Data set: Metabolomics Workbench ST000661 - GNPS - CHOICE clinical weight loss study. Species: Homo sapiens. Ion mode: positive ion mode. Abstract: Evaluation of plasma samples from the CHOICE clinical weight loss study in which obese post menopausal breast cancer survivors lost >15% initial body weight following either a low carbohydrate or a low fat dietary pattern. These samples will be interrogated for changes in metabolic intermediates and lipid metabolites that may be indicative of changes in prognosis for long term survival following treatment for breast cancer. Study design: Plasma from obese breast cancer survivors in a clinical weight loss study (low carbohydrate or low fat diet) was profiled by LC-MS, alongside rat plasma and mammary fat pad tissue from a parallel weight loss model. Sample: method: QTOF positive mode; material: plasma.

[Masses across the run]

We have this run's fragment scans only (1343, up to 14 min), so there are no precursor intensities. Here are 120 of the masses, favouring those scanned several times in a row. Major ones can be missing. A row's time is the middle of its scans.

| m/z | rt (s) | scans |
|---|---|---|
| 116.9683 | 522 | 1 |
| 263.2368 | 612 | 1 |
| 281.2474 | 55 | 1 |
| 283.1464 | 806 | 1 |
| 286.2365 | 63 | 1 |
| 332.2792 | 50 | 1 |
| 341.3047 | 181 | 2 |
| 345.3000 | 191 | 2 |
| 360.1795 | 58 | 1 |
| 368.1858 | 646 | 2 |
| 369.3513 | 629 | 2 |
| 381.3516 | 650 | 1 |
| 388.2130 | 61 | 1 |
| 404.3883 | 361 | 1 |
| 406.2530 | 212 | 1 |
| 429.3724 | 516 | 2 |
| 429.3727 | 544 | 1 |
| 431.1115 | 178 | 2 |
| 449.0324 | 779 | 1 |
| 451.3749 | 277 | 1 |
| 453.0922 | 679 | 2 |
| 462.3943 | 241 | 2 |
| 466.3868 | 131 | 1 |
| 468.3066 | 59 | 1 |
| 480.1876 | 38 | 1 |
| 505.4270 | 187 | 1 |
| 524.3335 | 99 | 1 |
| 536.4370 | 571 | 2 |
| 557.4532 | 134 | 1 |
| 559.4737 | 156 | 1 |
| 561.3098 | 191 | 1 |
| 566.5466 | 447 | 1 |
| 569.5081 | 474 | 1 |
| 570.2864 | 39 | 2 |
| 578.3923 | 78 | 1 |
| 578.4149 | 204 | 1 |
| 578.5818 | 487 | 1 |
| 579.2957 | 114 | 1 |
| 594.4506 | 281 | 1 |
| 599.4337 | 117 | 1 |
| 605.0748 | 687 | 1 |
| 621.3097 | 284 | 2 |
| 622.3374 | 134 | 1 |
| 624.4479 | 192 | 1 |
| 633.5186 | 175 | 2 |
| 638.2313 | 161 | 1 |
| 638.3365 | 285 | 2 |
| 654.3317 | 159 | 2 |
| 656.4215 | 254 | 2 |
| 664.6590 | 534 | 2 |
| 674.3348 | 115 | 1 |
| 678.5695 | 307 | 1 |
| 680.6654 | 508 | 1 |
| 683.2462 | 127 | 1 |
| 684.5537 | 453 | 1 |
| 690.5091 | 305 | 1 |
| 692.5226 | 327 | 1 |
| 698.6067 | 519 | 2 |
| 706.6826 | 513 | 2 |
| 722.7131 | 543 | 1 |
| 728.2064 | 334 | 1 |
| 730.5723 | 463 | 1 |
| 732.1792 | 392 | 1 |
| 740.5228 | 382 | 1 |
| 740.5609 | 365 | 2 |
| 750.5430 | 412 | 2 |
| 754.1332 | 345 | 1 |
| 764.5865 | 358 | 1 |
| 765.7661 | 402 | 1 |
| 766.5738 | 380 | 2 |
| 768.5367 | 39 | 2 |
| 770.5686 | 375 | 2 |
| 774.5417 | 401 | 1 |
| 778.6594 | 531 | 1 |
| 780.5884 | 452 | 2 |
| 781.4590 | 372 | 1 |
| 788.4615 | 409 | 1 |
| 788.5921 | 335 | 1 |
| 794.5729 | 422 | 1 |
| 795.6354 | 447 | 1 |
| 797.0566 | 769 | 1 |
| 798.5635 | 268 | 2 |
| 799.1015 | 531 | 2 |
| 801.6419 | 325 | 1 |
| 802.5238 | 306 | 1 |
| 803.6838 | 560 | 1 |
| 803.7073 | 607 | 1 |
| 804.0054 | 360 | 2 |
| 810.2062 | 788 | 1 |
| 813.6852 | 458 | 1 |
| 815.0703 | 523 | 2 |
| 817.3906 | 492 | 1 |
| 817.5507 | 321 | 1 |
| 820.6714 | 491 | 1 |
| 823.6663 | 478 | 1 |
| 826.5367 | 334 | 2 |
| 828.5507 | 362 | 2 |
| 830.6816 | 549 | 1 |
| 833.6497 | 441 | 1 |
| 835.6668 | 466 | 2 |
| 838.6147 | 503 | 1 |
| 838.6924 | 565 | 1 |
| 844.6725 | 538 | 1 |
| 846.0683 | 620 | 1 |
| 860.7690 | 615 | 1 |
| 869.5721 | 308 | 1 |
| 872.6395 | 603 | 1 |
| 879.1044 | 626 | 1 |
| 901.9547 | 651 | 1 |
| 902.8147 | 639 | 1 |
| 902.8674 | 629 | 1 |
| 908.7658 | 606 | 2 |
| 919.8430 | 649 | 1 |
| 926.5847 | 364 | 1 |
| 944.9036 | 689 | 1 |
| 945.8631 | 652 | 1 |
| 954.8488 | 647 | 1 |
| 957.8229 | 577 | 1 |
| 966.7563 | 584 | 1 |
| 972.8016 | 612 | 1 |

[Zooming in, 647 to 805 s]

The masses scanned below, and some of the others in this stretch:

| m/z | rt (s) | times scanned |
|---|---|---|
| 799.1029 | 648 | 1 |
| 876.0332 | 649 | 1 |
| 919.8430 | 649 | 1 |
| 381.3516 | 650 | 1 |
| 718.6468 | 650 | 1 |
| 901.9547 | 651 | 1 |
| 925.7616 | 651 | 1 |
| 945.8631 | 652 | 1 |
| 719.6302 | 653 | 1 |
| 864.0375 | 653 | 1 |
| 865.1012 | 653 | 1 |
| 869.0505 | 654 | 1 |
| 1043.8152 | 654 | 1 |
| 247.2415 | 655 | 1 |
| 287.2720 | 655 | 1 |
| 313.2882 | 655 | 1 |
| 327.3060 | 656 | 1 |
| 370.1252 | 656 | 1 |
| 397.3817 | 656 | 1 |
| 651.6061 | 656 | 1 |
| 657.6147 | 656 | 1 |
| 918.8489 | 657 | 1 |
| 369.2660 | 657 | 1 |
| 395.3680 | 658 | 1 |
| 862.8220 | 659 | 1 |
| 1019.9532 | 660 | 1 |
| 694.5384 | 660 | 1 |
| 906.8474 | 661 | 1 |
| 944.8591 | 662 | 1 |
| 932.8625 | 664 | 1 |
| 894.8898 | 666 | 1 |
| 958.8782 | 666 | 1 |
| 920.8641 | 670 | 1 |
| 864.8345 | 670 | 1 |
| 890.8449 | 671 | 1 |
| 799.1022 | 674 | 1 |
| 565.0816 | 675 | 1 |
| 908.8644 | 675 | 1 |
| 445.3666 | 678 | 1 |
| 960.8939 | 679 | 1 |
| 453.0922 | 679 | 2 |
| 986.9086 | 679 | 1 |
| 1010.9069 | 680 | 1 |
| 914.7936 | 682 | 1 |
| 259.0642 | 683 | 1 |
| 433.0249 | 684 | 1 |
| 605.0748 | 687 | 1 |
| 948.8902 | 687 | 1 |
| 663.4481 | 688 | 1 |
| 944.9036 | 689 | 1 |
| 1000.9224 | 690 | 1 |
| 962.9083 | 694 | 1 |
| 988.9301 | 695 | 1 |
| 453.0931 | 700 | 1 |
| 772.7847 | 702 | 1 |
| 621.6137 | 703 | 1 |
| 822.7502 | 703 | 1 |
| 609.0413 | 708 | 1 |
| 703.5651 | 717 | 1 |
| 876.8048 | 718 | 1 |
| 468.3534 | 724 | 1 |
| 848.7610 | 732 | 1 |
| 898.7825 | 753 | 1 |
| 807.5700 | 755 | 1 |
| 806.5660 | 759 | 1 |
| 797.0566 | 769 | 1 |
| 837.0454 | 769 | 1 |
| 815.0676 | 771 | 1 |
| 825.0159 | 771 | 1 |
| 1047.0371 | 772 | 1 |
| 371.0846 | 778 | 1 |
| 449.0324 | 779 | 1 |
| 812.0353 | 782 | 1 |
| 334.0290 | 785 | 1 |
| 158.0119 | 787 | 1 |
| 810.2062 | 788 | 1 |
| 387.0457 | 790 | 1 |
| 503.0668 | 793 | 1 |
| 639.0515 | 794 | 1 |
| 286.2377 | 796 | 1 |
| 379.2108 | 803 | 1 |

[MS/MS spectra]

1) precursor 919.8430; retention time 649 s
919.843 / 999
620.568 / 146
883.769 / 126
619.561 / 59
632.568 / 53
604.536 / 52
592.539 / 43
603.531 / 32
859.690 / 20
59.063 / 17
Ion formula probably C57H111N2O6+. This ion alone may not settle the call.

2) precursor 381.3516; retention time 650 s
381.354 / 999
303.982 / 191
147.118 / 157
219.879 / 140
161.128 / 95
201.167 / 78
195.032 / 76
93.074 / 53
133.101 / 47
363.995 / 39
By mass alone: 133.101 C10H13+.

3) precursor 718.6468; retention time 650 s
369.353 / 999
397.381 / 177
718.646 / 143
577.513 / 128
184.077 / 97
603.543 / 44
Level 3: CE 22:4 | C49H80O2 | [M+NH4]+.
Fragment ions:
  m/z 184.077 C12H10NO+
  m/z 369.353 C27H45+
  m/z 718.646 C49H84NO2+ precursor

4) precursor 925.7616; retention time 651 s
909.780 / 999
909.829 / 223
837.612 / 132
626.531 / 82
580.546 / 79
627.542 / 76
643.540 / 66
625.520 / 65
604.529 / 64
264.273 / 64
Composition C57H106KO6+; not identified further. This ion alone may not settle the call.

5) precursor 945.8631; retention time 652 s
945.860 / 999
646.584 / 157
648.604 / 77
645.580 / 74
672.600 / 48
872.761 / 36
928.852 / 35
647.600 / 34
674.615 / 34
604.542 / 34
Ion formula probably C59H113N2O6+. This ion alone may not settle the call. Estimated probability 0.53.
Fragment ions:
  m/z 647.600 C42H79O4+
  m/z 945.860 C59H113N2O6+ precursor

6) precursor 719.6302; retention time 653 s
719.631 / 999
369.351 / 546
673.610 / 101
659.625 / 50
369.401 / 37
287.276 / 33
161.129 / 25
Tentatively CCCCCc1oc(CCCCCCCCCCC(=O)OC2CCC3(C)C(=CCC4C3CCC3(C)C(C(C)CCCC(C)C)CCC43)C2)c(C)c1C or a related isomer (C49H82O3, [M+H]+). Estimated probability 0.51. Likely class: Steroids and steroid derivatives. A better scan would help confirm this.
Candidates for C49H82O3 [M+H]+, with the chance of each:
  CCCCCc1oc(CCCCCCCCCCC(=O)OC2CCC3(C)C(=CCC4C3CCC3(C)C(C(C)CCCC(C)C)CCC43)C2)c(C)c1C (15%)
  CCCc1oc(CCCCCCCCCCCCC(=O)OC2CCC3(C)C(=CCC4C3CCC3(C)C(C(C)CCCC(C)C)CCC43)C2)c(C)c1C (11%)
  none of these (74%)
Fragment ions:
  m/z 369.351 C27H45+
  m/z 719.631 C49H83O3+ precursor

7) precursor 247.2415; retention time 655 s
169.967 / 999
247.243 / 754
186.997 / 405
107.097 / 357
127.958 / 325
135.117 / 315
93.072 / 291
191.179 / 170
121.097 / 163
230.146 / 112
Ion formula probably C18H31+. A better scan would help confirm this. Some main peaks are unassigned, so the spectrum may be mixed.

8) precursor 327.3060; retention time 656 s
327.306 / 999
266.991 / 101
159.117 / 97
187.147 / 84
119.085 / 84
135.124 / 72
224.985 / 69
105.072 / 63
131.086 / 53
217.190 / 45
By mass alone: 159.117 C12H15+, 131.086 C10H11+, 119.085 C9H11+.

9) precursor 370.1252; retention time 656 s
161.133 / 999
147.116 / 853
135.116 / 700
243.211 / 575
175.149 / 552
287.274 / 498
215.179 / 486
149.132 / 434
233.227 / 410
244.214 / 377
By mass alone: 161.133 C12H17+, 149.132 C11H17+, 147.116 C11H15+.

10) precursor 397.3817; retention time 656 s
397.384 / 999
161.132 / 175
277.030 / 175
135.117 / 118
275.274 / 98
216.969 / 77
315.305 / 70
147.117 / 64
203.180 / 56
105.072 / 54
Composition C29H49+; not identified further. Estimated probability 0.90. Likely class: Steroids and steroid derivatives.
Fragment ions:
  m/z 135.117 C10H15+
  m/z 147.117 C11H15+
  m/z 161.132 C12H17+
  m/z 203.180 C15H23+
  m/z 275.274 C20H35+
  m/z 315.305 C23H39+ (C6H10 lost)
  m/z 397.384 C29H49+ precursor

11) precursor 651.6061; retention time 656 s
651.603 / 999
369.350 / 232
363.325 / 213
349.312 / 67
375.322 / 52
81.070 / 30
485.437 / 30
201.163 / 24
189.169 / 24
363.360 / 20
Candidate ion formulas, none certain: C40H79N2O4+, score 0.12. By mass alone: 81.070 C6H9+.

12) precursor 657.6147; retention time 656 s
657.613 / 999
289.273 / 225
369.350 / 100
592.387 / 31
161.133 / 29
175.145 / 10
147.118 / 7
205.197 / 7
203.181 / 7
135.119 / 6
Candidate ion formulas, none certain: C44H81O3+, score 0.30; C39H81N2O5+, score 0.12. By mass alone: 161.133 C12H17+.

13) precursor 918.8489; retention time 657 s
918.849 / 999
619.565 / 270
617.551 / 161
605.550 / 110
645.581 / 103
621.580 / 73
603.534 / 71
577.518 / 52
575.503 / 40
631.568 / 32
Lipid: TG 55:2 (C58H108O6, [M+NH4]+).
Fragment ions:
  m/z 575.503 C37H67O4+
  m/z 577.518 C37H69O4+
  m/z 603.534 C39H71O4+
  m/z 605.550 C39H73O4+
  m/z 617.551 C40H73O4+
  m/z 619.565 C40H75O4+
  m/z 621.580 C40H77O4+
  m/z 631.568 C41H75O4+
  m/z 645.581 C42H77O4+
  m/z 918.849 C58H112NO6+ precursor

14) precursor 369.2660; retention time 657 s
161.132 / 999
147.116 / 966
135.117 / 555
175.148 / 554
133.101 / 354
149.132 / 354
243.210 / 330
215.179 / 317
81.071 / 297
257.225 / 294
By mass alone: 161.132 C12H17+, 149.132 C11H17+, 147.116 C11H15+, 135.117 C10H15+, 133.101 C10H13+.

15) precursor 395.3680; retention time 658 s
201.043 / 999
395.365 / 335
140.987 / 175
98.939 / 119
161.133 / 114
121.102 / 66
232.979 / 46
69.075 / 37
By mass alone: 161.133 C12H17+, 121.102 C9H13+.

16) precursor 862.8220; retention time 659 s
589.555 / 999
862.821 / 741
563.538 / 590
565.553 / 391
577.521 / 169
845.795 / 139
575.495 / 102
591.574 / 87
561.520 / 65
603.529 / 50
Tentative: TG O-52:2 (C55H104O5, [M+NH4]+). Belongs to ether triacylglycerol.
Fragment ions:
  m/z 563.538 C37H71O3+
  m/z 589.555 C39H73O3+
  m/z 845.795 C55H105O5+ (NH3 lost)
  m/z 862.821 C55H108NO5+ precursor

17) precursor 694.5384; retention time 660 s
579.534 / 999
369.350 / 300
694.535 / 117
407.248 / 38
Ion formula probably C37H77NO8P+.

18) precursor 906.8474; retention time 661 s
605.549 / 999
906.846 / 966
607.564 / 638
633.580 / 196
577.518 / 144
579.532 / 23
Lipid: TG 54:1 (C57H108O6, [M+NH4]+).
Fragment ions:
  m/z 577.518 C37H69O4+
  m/z 605.549 C39H73O4+
  m/z 607.564 C39H75O4+
  m/z 633.580 C41H77O4+
  m/z 906.846 C57H112NO6+ precursor

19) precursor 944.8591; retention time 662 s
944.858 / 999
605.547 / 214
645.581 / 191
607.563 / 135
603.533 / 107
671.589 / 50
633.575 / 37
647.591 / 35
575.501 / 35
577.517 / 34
Precursor ion composition C60H114NO6+; no structure assigned.
Fragment ions:
  m/z 575.501 C37H67O4+
  m/z 577.517 C37H69O4+
  m/z 603.533 C39H71O4+
  m/z 645.581 C42H77O4+
  m/z 671.589 C43H77NO4+•
  m/z 944.858 C60H114NO6+ precursor

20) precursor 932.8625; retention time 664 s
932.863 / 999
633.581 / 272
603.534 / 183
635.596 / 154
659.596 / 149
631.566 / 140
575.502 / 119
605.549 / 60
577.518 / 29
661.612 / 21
Level 3: TG 56:2 | C59H110O6 | [M+NH4]+.
Fragment ions:
  m/z 575.502 C37H67O4+
  m/z 577.518 C37H69O4+
  m/z 603.534 C39H71O4+
  m/z 605.549 C39H73O4+
  m/z 631.566 C41H75O4+
  m/z 633.581 C41H77O4+
  m/z 635.596 C41H79O4+
  m/z 659.596 C43H79O4+
  m/z 661.612 C43H81O4+
  m/z 932.863 C59H114NO6+ precursor

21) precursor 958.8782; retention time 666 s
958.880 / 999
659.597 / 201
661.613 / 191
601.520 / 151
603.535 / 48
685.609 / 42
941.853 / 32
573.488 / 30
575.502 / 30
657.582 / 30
[M+NH4]+ of TG 58:3, C61H112O6 (rule-based lipid annotation).
Fragment ions:
  m/z 573.488 C37H65O4+
  m/z 575.502 C37H67O4+
  m/z 601.520 C39H69O4+
  m/z 603.535 C39H71O4+
  m/z 657.582 C43H77O4+
  m/z 659.597 C43H79O4+
  m/z 661.613 C43H81O4+
  m/z 941.853 C61H113O6+ (NH3 lost)
  m/z 958.880 C61H116NO6+ precursor

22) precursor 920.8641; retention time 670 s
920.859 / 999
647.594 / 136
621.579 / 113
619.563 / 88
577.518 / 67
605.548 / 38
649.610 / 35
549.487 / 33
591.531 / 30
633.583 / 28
triacylglycerol; TG 55:1; C58H110O6; [M+NH4]+. Sum composition; the individual chains are not resolved.
Fragment ions:
  m/z 549.487 C35H65O4+
  m/z 577.518 C37H69O4+
  m/z 605.548 C39H73O4+
  m/z 619.563 C40H75O4+
  m/z 621.579 C40H77O4+
  m/z 633.583 C41H77O4+
  m/z 647.594 C42H79O4+
  m/z 649.610 C42H81O4+
  m/z 920.859 C58H114NO6+ precursor

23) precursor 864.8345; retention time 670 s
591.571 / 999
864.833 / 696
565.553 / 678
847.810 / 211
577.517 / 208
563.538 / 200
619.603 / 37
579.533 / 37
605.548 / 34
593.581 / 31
Ion formula probably C55H110NO5+.
Fragment ions:
  m/z 563.538 C37H71O3+
  m/z 565.553 C37H73O3+
  m/z 591.571 C39H75O3+
  m/z 847.810 C55H107O5+ (NH3 lost)
  m/z 864.833 C55H110NO5+ precursor

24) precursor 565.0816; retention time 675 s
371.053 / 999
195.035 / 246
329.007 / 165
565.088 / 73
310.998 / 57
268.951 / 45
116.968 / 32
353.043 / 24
Candidate ion formulas, none certain: C27H22N2O8PS+, score 0.11.

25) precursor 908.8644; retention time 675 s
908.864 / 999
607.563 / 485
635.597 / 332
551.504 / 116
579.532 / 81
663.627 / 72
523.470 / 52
Level 3: TG 54:0 | C57H110O6 | [M+NH4]+.
Fragment ions:
  m/z 523.470 C33H63O4+
  m/z 551.504 C35H67O4+
  m/z 607.563 C39H75O4+
  m/z 635.597 C41H79O4+
  m/z 663.627 C43H83O4+
  m/z 908.864 C57H114NO6+ precursor

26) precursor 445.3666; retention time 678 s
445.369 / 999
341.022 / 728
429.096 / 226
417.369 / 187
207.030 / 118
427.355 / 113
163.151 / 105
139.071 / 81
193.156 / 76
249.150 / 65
Likely siloxane background ion. Estimated probability 0.95.

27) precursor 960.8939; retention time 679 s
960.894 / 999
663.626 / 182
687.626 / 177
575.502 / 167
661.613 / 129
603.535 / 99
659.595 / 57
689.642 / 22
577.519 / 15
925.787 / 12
Level 3: TG 58:2 | C61H114O6 | [M+NH4]+.
Fragment ions:
  m/z 575.502 C37H67O4+
  m/z 577.519 C37H69O4+
  m/z 603.535 C39H71O4+
  m/z 659.595 C43H79O4+
  m/z 661.613 C43H81O4+
  m/z 663.626 C43H83O4+
  m/z 687.626 C45H83O4+
  m/z 689.642 C45H85O4+
  m/z 960.894 C61H118NO6+ precursor

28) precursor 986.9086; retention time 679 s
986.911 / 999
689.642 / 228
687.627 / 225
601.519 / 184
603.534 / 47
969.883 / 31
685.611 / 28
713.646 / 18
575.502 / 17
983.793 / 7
Lipid: TG 60:3 (C63H116O6, [M+NH4]+).
Fragment ions:
  m/z 575.502 C37H67O4+
  m/z 601.519 C39H69O4+
  m/z 603.534 C39H71O4+
  m/z 685.611 C45H81O4+
  m/z 687.627 C45H83O4+
  m/z 689.642 C45H85O4+
  m/z 713.646 C47H85O4+
  m/z 969.883 C63H117O6+ (NH3 lost)
  m/z 986.911 C63H120NO6+ precursor

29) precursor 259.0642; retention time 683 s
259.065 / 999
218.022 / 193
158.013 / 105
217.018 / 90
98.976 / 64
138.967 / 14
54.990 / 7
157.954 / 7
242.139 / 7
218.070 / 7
Reads as iron adduct ion (FeC13H17NO+). Estimated probability 0.67.

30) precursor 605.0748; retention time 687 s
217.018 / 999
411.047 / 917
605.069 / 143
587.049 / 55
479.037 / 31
Candidate ion formulas, none certain: C18H27N2O17P2+, score 0.18.

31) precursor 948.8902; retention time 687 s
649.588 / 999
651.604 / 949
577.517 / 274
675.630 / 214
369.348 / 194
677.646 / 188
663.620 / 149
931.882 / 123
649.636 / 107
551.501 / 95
triacylglycerol; TG 57:1; C60H114O6; [M+NH4]+.
Fragment ions:
  m/z 551.501 C35H67O4+
  m/z 577.517 C37H69O4+
  m/z 675.630 C44H83O4+
  m/z 677.646 C44H85O4+

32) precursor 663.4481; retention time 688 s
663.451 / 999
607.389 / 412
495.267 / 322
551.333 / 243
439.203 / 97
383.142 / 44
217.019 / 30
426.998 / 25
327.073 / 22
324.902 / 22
Tris(2,4-di-tert-butylphenyl)phosphate, CC(C)(C)c1ccc(OP(=O)(Oc2ccc(C(C)(C)C)cc2C(C)(C)C)Oc2ccc(C(C)(C)C)cc2C(C)(C)C)c(C(C)(C)C)c1 or a close isomer (C42H63O4P, [M+H]+). Estimated probability 0.94. Likely class: Organic phosphoric acids and derivatives.
Candidates for C42H63O4P [M+H]+, with the chance of each:
  Tris(2,4-di-tert-butylphenyl)phosphate, CC(C)(C)c1ccc(OP(=O)(Oc2ccc(C(C)(C)C)cc2C(C)(C)C)Oc2ccc(C(C)(C)C)cc2C(C)(C)C)c(C(C)(C)C)c1 (47%)
  none of these (53%)
Fragment ions:
  m/z 383.142 C22H24O4P+
  m/z 439.203 C26H32O4P+
  m/z 495.267 C30H40O4P+
  m/z 607.389 C38H56O4P+ (C4H8 lost)
  m/z 663.451 C42H64O4P+ precursor

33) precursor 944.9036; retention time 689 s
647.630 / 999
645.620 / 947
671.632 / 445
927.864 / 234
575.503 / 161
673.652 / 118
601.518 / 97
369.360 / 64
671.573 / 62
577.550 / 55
Ion formula probably C61H118NO5+. Estimated probability 0.84. Likely class: Glycerolipids. A better scan would help confirm this.
Fragment ions:
  m/z 575.503 C37H67O4+
  m/z 645.620 C43H81O3+
  m/z 671.632 C45H83O3+
  m/z 673.652 C45H85O3+

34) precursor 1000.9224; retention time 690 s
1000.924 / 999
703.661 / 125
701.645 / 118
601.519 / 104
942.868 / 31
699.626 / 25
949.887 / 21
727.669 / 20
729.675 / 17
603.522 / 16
Level 3: TG 61:3 | C64H118O6 | [M+NH4]+.
Fragment ions:
  m/z 601.519 C39H69O4+
  m/z 699.626 C46H83O4+
  m/z 701.645 C46H85O4+
  m/z 703.661 C46H87O4+
  m/z 729.675 C48H89O4+
  m/z 949.887 C63H115NO4+•
  m/z 1000.924 C64H122NO6+ precursor

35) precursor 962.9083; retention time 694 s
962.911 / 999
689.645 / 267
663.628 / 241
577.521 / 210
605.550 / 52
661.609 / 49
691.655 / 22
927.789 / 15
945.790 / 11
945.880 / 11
Level 3: TG 58:1 | C61H116O6 | [M+NH4]+.
Fragment ions:
  m/z 577.521 C37H69O4+
  m/z 605.550 C39H73O4+
  m/z 663.628 C43H83O4+
  m/z 689.645 C45H85O4+
  m/z 962.911 C61H120NO6+ precursor

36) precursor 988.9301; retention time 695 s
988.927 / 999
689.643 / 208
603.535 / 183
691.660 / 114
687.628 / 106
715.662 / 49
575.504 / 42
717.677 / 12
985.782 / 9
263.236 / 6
[M+NH4]+ of TG 60:2, C63H118O6 (rule-based lipid annotation).
Fragment ions:
  m/z 575.504 C37H67O4+
  m/z 603.535 C39H71O4+
  m/z 687.628 C45H83O4+
  m/z 689.643 C45H85O4+
  m/z 691.660 C45H87O4+
  m/z 715.662 C47H87O4+
  m/z 717.677 C47H89O4+
  m/z 988.927 C63H122NO6+ precursor

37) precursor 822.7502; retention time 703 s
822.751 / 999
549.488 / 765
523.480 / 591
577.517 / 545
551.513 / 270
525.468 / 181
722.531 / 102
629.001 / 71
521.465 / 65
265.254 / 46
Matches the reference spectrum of TG 48:1: C51H96O6, ion [M+NH4]+. (triacylglycerol).
Fragment ions:
  m/z 265.254 C18H33O+
  m/z 549.488 C35H65O4+
  m/z 577.517 C37H69O4+
  m/z 822.751 C51H100NO6+ precursor

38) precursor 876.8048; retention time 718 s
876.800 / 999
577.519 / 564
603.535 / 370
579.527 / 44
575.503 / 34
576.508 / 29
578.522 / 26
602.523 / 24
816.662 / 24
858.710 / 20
Level 3: TG 52:2 | C55H102O6 | [M+NH4]+.
Fragment ions:
  m/z 575.503 C37H67O4+
  m/z 577.519 C37H69O4+
  m/z 603.535 C39H71O4+
  m/z 876.800 C55H106NO6+ precursor

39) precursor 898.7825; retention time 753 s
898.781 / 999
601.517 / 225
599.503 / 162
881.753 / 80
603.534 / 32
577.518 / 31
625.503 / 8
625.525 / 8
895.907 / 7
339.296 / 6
Composition C57H104NO6+; not identified further. Estimated probability 0.99. Likely class: Glycerolipids.
Fragment ions:
  m/z 577.518 C37H69O4+
  m/z 599.503 C39H67O4+
  m/z 601.517 C39H69O4+
  m/z 603.534 C39H71O4+
  m/z 898.781 C57H104NO6+ precursor

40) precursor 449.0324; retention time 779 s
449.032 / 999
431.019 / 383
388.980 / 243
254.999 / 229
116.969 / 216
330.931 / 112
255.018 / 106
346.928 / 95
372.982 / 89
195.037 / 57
Likely inorganic or metal-containing ion. Estimated probability 0.80.

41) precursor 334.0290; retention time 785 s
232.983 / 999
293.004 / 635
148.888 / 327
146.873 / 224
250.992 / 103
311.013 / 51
Likely inorganic or metal-containing ion. Estimated probability 0.80.

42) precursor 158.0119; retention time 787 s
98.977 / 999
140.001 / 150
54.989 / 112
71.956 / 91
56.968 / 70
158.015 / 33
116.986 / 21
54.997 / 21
Likely inorganic or metal-containing ion. Estimated probability 0.80.

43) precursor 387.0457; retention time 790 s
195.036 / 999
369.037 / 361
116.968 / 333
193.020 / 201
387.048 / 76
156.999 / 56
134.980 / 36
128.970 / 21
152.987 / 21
Mass differences fit H2O to 369.037.

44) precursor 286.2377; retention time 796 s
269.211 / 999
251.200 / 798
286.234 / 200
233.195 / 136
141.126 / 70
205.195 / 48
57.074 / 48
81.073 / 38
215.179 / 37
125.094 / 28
Ion C16H32NO3+, likely [M+NH4]+ of C16H28O3; structure open. Estimated probability 0.85.
Fragment ions:
  m/z 205.195 C15H25+
  m/z 251.200 C16H27O2+ (H2O + NH3 lost)
  m/z 269.211 C16H29O3+ (NH3 lost)

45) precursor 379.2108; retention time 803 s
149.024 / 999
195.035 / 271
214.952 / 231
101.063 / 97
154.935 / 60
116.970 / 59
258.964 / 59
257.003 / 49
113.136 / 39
Ion formula probably C21H31O6+. Estimated probability 0.59. Likely class: Benzene and substituted derivatives.
Fragment ions:
  m/z 149.024 C8H5O3+

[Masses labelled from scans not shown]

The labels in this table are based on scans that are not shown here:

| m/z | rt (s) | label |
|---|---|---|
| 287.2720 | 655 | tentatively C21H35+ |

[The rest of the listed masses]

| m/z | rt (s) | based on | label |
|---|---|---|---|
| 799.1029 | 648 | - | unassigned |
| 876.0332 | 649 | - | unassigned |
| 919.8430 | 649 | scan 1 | tentatively C57H111N2O6+ |
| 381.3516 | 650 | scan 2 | unassigned |
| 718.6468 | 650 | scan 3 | CE 22:4, C49H80O2 [M+NH4]+ |
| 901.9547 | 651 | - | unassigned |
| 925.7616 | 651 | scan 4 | probably C57H106KO6+ |
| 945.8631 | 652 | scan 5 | tentatively C59H113N2O6+ |
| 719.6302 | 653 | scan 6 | tentatively CCCCCc1oc(CCCCCCCCCCC(=O)OC2CCC3(C)C(=CCC4C3CCC3(C)C(C(C)CCCC(C)C)CCC43)C2)c(C)c1C or an isomer, C49H82O3 [M+H]+ |
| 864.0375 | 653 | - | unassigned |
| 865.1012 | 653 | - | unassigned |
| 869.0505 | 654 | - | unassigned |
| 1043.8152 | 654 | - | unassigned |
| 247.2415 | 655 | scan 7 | tentatively C18H31+ (the spectrum may be mixed) |
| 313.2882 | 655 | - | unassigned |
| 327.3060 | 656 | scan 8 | unassigned |
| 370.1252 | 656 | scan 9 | unassigned |
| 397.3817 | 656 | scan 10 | C29H49+ |
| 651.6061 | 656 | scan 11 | unassigned |
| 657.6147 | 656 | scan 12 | unassigned |
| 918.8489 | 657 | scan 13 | TG 55:2, C58H108O6 [M+NH4]+ |
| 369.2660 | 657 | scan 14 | unassigned |
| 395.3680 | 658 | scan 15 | unassigned |
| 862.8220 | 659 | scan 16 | tentatively TG O-52:2 or an isomer, C55H104O5 [M+NH4]+ |
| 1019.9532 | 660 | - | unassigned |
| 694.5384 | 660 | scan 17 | tentatively C37H77NO8P+ |
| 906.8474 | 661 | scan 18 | TG 54:1, C57H108O6 [M+NH4]+ |
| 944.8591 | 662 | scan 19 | C60H114NO6+ |
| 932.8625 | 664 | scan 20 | TG 56:2, C59H110O6 [M+NH4]+ |
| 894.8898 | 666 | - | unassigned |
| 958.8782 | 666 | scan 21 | TG 58:3, C61H112O6 [M+NH4]+ |
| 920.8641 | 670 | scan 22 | TG 55:1, C58H110O6 [M+NH4]+ |
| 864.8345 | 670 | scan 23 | tentatively C55H110NO5+ |
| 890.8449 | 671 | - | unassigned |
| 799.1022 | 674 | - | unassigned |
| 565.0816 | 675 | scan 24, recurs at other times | unassigned (perhaps background, or a peak's tail) |
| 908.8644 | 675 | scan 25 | TG 54:0, C57H110O6 [M+NH4]+ |
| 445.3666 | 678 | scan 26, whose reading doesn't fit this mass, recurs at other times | unassigned (perhaps background, or a peak's tail) |
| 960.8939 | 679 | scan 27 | TG 58:2, C61H114O6 [M+NH4]+ |
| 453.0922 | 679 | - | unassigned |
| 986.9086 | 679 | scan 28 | TG 60:3, C63H116O6 [M+NH4]+ |
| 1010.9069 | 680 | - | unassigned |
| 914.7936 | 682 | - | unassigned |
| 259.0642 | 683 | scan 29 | probably an iron adduct ion |
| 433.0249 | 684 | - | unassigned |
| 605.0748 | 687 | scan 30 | unassigned |
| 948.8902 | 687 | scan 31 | TG 57:1, C60H114O6 [M+NH4]+ |
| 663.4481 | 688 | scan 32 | Tris(2,4-di-tert-butylphenyl)phosphate or an isomer, C42H63O4P [M+H]+, usually a lab contaminant |
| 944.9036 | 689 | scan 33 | tentatively C61H118NO5+ |
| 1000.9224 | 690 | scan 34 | TG 61:3, C64H118O6 [M+NH4]+ |
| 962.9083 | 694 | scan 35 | TG 58:1, C61H116O6 [M+NH4]+ |
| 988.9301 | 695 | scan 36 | TG 60:2, C63H118O6 [M+NH4]+ |
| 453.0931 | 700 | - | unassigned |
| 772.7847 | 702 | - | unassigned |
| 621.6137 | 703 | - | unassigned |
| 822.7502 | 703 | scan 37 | putatively TG 48:1, C51H96O6 [M+NH4]+ |
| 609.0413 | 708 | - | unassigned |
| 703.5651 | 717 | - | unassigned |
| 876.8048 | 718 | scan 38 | TG 52:2, C55H102O6 [M+NH4]+ |
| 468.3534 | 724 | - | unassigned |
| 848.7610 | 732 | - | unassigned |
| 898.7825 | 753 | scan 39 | C57H104NO6+ |
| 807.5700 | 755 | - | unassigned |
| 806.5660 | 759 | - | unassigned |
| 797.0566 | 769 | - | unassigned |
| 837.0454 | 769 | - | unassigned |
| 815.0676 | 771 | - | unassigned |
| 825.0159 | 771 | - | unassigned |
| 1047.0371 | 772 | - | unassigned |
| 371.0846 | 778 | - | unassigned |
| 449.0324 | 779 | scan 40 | probably an inorganic or metal-containing ion |
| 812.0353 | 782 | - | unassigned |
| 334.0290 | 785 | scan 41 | probably an inorganic or metal-containing ion |
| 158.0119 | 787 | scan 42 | probably an inorganic or metal-containing ion |
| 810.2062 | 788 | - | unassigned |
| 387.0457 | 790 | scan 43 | unassigned |
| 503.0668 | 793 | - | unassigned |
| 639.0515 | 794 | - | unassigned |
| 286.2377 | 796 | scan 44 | probably C16H28O3 [M+NH4]+ |
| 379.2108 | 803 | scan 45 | tentatively C21H31O6+ |